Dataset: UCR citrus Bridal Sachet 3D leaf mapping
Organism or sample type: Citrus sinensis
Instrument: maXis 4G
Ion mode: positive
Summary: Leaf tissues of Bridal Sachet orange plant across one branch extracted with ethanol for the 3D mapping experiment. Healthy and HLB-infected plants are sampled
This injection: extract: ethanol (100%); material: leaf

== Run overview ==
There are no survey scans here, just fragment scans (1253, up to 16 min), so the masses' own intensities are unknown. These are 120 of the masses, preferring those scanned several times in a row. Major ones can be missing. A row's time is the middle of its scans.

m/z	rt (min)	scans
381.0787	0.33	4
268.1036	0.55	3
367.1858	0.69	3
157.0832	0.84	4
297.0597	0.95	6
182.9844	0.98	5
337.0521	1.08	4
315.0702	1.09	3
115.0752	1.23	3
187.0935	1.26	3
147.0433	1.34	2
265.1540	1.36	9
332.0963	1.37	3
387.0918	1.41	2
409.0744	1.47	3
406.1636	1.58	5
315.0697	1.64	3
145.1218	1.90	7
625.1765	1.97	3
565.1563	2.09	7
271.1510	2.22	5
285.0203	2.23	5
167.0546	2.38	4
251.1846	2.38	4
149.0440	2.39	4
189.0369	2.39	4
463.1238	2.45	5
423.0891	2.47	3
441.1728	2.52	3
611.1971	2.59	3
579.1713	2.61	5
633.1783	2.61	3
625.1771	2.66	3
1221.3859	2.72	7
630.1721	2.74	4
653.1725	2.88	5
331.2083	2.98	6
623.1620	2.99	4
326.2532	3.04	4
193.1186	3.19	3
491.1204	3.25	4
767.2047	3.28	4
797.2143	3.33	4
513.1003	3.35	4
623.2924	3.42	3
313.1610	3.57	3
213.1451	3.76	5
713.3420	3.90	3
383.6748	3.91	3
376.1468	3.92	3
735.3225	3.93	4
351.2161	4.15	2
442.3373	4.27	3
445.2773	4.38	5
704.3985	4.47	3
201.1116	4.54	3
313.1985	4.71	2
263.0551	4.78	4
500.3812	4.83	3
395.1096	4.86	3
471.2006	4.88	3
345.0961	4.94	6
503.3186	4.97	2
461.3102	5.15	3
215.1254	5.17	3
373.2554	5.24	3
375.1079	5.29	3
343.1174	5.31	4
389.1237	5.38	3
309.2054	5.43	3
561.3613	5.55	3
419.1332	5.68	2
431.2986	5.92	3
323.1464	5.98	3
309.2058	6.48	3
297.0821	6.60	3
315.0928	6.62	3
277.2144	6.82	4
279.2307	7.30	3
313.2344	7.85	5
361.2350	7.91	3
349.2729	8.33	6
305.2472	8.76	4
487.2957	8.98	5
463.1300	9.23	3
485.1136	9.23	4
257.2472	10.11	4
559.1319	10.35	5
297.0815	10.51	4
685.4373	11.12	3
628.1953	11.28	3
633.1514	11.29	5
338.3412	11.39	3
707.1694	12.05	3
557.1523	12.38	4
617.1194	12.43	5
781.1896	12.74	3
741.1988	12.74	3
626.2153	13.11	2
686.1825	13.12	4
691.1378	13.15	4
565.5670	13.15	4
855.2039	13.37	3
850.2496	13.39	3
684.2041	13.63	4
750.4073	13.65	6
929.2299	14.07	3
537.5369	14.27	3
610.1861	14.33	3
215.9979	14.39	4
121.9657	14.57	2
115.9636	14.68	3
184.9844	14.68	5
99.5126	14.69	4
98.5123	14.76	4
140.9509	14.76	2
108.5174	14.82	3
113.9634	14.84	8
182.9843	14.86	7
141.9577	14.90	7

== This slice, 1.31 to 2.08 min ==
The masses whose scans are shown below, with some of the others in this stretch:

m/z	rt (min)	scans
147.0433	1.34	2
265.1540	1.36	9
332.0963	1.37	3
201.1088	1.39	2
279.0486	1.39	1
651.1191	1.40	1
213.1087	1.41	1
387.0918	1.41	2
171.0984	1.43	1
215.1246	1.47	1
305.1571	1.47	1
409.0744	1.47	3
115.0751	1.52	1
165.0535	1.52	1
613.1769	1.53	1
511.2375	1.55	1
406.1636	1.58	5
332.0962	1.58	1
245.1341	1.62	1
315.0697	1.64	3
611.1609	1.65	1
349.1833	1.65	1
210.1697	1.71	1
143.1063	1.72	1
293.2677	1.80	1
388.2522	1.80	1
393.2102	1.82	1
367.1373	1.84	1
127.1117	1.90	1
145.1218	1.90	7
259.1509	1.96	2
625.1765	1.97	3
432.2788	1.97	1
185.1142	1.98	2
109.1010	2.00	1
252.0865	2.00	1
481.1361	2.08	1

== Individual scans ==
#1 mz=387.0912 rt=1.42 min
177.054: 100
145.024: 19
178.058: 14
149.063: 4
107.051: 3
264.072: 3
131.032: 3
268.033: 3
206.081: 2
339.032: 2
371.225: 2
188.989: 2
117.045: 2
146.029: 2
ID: Ion C16H19O11+, likely [M+H]+ of C16H18O11; structure open. A better scan would help confirm this.
Ranked candidates for C16H18O11 [M+H]+: O-Feruloylgalactaric acid, COc1cc(C=CC(=O)OC(C(=O)O)C(O)C(O)C(O)C(=O)O)ccc1O (0.26); not listed (0.74)
Assigned peaks: 177.054: C10H9O3+

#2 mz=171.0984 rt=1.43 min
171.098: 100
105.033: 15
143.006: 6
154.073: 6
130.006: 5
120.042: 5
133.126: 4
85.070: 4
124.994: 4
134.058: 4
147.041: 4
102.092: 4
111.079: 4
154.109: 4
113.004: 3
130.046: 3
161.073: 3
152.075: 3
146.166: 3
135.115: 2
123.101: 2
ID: Best ion formula, uncertain: C7H16NaO3+. This ion alone may not settle the call.

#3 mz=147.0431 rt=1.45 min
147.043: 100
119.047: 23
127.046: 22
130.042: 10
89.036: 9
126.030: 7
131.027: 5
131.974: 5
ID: Best ion formula, uncertain: C9H7O2+.

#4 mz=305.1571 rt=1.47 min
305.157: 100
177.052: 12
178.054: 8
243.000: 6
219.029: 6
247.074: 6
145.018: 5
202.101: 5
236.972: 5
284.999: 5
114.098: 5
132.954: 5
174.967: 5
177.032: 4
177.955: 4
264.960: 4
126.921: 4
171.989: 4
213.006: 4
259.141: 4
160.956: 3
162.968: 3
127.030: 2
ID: Best ion formula, uncertain: C12H26NaO7+. This ion alone may not settle the call.

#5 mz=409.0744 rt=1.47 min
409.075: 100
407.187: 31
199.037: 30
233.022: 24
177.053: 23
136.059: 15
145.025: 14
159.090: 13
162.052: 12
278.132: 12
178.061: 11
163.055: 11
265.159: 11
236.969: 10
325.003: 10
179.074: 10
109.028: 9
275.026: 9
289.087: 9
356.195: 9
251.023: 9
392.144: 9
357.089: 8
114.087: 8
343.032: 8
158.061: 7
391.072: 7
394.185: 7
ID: Elutes with scan 1, and together they fit one molecule, C16H18O11, as [M+H]+ there and [M+Na]+ here. So this ion is probably C16H18NaO11+.

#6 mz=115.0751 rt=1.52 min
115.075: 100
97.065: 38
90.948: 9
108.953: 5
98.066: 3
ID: Best ion formula, uncertain: C6H11O2+.
Assigned peaks: 97.065: C6H9O+ (loss of H2O); 115.075: C6H11O2+ (precursor)

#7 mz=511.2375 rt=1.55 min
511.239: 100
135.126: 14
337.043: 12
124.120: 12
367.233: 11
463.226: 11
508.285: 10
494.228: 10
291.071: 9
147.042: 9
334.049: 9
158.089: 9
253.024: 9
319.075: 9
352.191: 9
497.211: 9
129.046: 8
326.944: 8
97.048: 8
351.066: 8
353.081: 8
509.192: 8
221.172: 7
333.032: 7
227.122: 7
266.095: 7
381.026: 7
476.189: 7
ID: The ion is C20H40NaO13+. This ion alone may not settle the call.

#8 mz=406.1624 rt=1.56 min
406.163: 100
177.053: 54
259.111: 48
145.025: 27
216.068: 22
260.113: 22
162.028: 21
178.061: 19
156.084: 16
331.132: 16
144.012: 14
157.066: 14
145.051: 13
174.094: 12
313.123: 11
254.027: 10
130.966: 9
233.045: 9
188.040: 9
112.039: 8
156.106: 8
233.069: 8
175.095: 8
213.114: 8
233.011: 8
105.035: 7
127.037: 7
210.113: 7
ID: Best ion formula, uncertain: C24H24NO5+. A better scan would help confirm this.

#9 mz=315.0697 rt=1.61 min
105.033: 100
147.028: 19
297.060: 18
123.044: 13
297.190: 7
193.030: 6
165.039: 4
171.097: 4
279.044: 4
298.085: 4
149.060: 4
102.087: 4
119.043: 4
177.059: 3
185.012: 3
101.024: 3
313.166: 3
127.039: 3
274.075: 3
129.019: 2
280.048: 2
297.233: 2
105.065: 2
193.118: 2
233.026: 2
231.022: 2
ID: [M+H]+ of C13H14O9; best candidate, uncertain: 2-benzoyloxy-3,4,5-trihydroxyhexanedioic acid, O=C(OC(C(=O)O)C(O)C(O)C(O)C(=O)O)c1ccccc1.
Ranked candidates for C13H14O9 [M+H]+: 2-benzoyloxy-3,4,5-trihydroxyhexanedioic acid, O=C(OC(C(=O)O)C(O)C(O)C(O)C(=O)O)c1ccccc1 (0.61); not listed (0.39)
Assigned peaks: 105.033: C7H5O+; 123.044: C7H7O2+ (loss of C6H8O7); 147.028: C5H7O5+ (loss of C8H8O4); 149.060: C9H9O2+ (loss of C4H6O7); 165.039: C5H9O6+ (loss of C8H6O3); 297.060: C13H13O8+ (loss of H2O)

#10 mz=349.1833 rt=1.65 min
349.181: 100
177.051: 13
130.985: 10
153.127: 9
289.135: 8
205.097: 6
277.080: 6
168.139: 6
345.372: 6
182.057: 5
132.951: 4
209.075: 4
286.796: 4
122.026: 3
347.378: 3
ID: The ion is C14H30NaO8+. This ion alone may not settle the call.

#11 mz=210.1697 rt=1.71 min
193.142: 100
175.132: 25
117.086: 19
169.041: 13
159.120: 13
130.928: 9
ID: Best ion formula, uncertain: C9H24NO4+.
Assigned peaks: 175.132: C9H19O3+ (loss of H2O + NH3); 193.142: C9H21O4+ (loss of NH3)

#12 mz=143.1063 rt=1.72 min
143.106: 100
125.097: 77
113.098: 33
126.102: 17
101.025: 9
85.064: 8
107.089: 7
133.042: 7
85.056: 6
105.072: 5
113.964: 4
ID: Ion C8H15O2+, likely [M+H]+ of C8H14O2; structure open.

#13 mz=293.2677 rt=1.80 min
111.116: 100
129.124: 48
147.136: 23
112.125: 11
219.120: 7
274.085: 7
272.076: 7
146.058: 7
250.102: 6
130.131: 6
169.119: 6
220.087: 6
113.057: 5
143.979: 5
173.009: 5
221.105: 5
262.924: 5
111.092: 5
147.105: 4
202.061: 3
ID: The ion is C16H37O4+. A better scan would help confirm this.
Assigned peaks: 111.116: C8H15+

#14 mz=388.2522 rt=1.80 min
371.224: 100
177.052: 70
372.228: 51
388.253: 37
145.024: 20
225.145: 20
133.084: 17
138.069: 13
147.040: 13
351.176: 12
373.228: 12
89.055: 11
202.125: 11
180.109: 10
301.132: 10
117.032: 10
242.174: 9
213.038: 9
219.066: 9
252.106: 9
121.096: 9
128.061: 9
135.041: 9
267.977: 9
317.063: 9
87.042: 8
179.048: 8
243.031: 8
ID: The ion is C16H38NO9+. A better scan would help confirm this. Much of the strong signal is not assigned to this ion.

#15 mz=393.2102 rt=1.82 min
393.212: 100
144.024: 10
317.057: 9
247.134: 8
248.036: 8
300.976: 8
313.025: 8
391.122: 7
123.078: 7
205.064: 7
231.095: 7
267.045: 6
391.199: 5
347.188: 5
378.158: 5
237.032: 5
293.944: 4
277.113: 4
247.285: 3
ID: The ion is C16H34NaO9+. This ion alone may not settle the call.

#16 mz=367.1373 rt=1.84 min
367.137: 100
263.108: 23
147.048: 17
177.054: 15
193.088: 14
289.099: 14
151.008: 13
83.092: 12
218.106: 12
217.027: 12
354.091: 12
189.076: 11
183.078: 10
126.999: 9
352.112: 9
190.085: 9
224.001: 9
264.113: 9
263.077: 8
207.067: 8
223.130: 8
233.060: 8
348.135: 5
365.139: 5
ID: Best ion formula, uncertain: C16H24NaO8+. A better scan would help confirm this.

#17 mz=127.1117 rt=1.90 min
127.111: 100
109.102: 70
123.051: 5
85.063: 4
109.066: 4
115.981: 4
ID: Ion C8H15O+, likely [M+H]+ of C8H14O; structure open. A better scan would help confirm this.
Ranked candidates for C8H14O [M+H]+: sulcatone, CC(=O)CCC=C(C)C (0.37); 5-Octen-2-one, CCC=CCCC(C)=O (0.08); not listed (0.55)
Assigned peaks: 85.063: C5H9O+ (loss of C3H6); 109.102: C8H13+ (loss of H2O); 127.111: C8H15O+ (precursor)

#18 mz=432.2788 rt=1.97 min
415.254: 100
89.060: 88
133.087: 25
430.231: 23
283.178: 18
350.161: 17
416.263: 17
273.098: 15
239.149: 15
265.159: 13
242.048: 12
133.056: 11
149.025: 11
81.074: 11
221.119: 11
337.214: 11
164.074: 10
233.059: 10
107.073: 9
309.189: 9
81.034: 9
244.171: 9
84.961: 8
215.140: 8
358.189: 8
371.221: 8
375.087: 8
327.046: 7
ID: Best ion formula, uncertain: C18H42NO10+. A better scan would help confirm this.
Assigned peaks: 81.034: C5H5O+; 89.060: C4H9O2+; 239.149: C10H23O6+ (loss of C8H19NO4); 415.254: C18H39O10+ (loss of NH3)

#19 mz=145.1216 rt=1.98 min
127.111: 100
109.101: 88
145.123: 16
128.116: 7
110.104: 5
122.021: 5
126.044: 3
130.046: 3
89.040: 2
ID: Ion C8H17O2+, likely [M+H]+ of C8H16O2; structure open.
Ranked candidates for C8H16O2 [M+H]+: Tetrahydro-2,5-dimethyl-2H-pyranmethanol, CC1CCC(C)(CO)OC1 (0.13); not listed (0.87)
Assigned peaks: 109.101: C8H13+ (loss of 2 H2O); 127.111: C8H15O+ (loss of H2O); 145.123: C8H17O2+ (precursor)

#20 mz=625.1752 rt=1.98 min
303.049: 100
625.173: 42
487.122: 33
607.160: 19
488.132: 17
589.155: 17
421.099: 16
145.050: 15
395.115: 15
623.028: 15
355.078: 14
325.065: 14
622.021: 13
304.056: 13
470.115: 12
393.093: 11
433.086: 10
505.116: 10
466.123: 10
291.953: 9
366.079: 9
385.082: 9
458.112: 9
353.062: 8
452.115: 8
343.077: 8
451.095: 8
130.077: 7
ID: Best ion formula, uncertain: C28H33O16+. Likely class: Flavonoids.
Assigned peaks: 145.050: C6H9O4+; 303.049: C15H11O7+; 353.062: C19H13O7+; 355.078: C19H15O7+; 421.099: C16H21O13+; 487.122: C24H23O11+ (loss of C4H10O5); 505.116: C20H25O15+ (loss of C8H8O); 589.155: C28H29O14+ (loss of 2 H2O); 607.160: C28H31O15+ (loss of H2O); 625.173: C28H33O16+ (precursor)

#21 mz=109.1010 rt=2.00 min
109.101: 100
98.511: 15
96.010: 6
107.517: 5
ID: Best ion formula, uncertain: C8H13+. A better scan would help confirm this.

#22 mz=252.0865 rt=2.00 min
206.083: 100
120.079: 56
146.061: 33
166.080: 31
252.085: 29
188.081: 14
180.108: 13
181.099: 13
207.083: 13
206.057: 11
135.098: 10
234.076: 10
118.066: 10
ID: The ion is C12H14NO5+. A better scan would help confirm this.

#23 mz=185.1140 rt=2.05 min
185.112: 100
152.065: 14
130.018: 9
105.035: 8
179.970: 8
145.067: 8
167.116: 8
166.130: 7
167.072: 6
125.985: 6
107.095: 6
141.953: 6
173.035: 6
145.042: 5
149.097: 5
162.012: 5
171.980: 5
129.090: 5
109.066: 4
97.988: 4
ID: Best ion formula, uncertain: C6H13N6O+. This ion alone may not settle the call.

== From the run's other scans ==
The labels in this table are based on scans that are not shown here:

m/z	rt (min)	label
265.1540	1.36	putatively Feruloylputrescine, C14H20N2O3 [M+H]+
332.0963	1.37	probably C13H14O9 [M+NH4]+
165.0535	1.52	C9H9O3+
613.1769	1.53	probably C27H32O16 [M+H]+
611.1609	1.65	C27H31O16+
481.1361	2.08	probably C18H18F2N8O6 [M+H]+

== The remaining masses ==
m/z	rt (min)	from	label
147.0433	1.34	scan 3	tentatively C9H7O2+
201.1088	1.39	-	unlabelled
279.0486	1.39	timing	probably [M+H-2H2O]+ of the molecule that gives 332.0963 (C13H14O9)
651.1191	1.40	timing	probably [2M+Na]+ of the molecule that gives 332.0963 (C13H14O9)
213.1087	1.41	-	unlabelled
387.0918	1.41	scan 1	probably C16H18O11 [M+H]+
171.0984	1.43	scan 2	tentatively C7H16NaO3+
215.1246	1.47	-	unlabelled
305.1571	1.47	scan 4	tentatively C12H26NaO7+
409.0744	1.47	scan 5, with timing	probably [M+Na]+ of the molecule that gives 387.0918 (C16H18O11)
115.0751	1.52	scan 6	tentatively C6H11O2+
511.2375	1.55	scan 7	probably C20H40NaO13+
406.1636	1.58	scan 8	tentatively C24H24NO5+
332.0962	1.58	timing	probably [M+NH4]+ of the molecule that gives 315.0697 (C13H14O9)
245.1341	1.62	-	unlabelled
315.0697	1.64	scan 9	tentatively 2-benzoyloxy-3,4,5-trihydroxyhexanedioic acid, C13H14O9 [M+H]+
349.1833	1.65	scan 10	probably C14H30NaO8+
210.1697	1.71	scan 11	tentatively C9H24NO4+
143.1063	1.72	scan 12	probably C8H14O2 [M+H]+
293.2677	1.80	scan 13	probably C16H37O4+
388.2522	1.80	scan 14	probably C16H38NO9+ (the spectrum may be mixed)
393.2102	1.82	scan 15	probably C16H34NaO9+
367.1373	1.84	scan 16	tentatively C16H24NaO8+
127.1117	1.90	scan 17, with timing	probably [M+H-H2O]+ of the molecule that gives 145.1218 (C8H16O2)
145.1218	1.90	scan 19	probably C8H16O2 [M+H]+
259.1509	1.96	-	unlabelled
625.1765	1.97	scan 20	tentatively C28H33O16+
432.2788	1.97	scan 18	tentatively C18H42NO10+
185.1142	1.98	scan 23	tentatively C6H13N6O+
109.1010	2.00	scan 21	tentatively C8H13+
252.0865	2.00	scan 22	probably C12H14NO5+

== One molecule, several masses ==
- At 1.37 min, 3 masses probably come from one molecule, C13H14O9: 332.0963 [M+NH4]+, 279.0486 [M+H-2H2O]+ and 651.1191 [2M+Na]+.
- At 1.41 min, 2 masses probably come from one molecule, C16H18O11: 387.0918 [M+H]+ and 409.0744 [M+Na]+.
- At 1.64 min, 2 masses probably come from one molecule, tentatively 2-benzoyloxy-3,4,5-trihydroxyhexanedioic acid (C13H14O9): 315.0697 [M+H]+ and 332.0962 [M+NH4]+.
- At 1.90 min, 2 masses probably come from one molecule, C8H16O2: 145.1218 [M+H]+ and 127.1117 [M+H-H2O]+.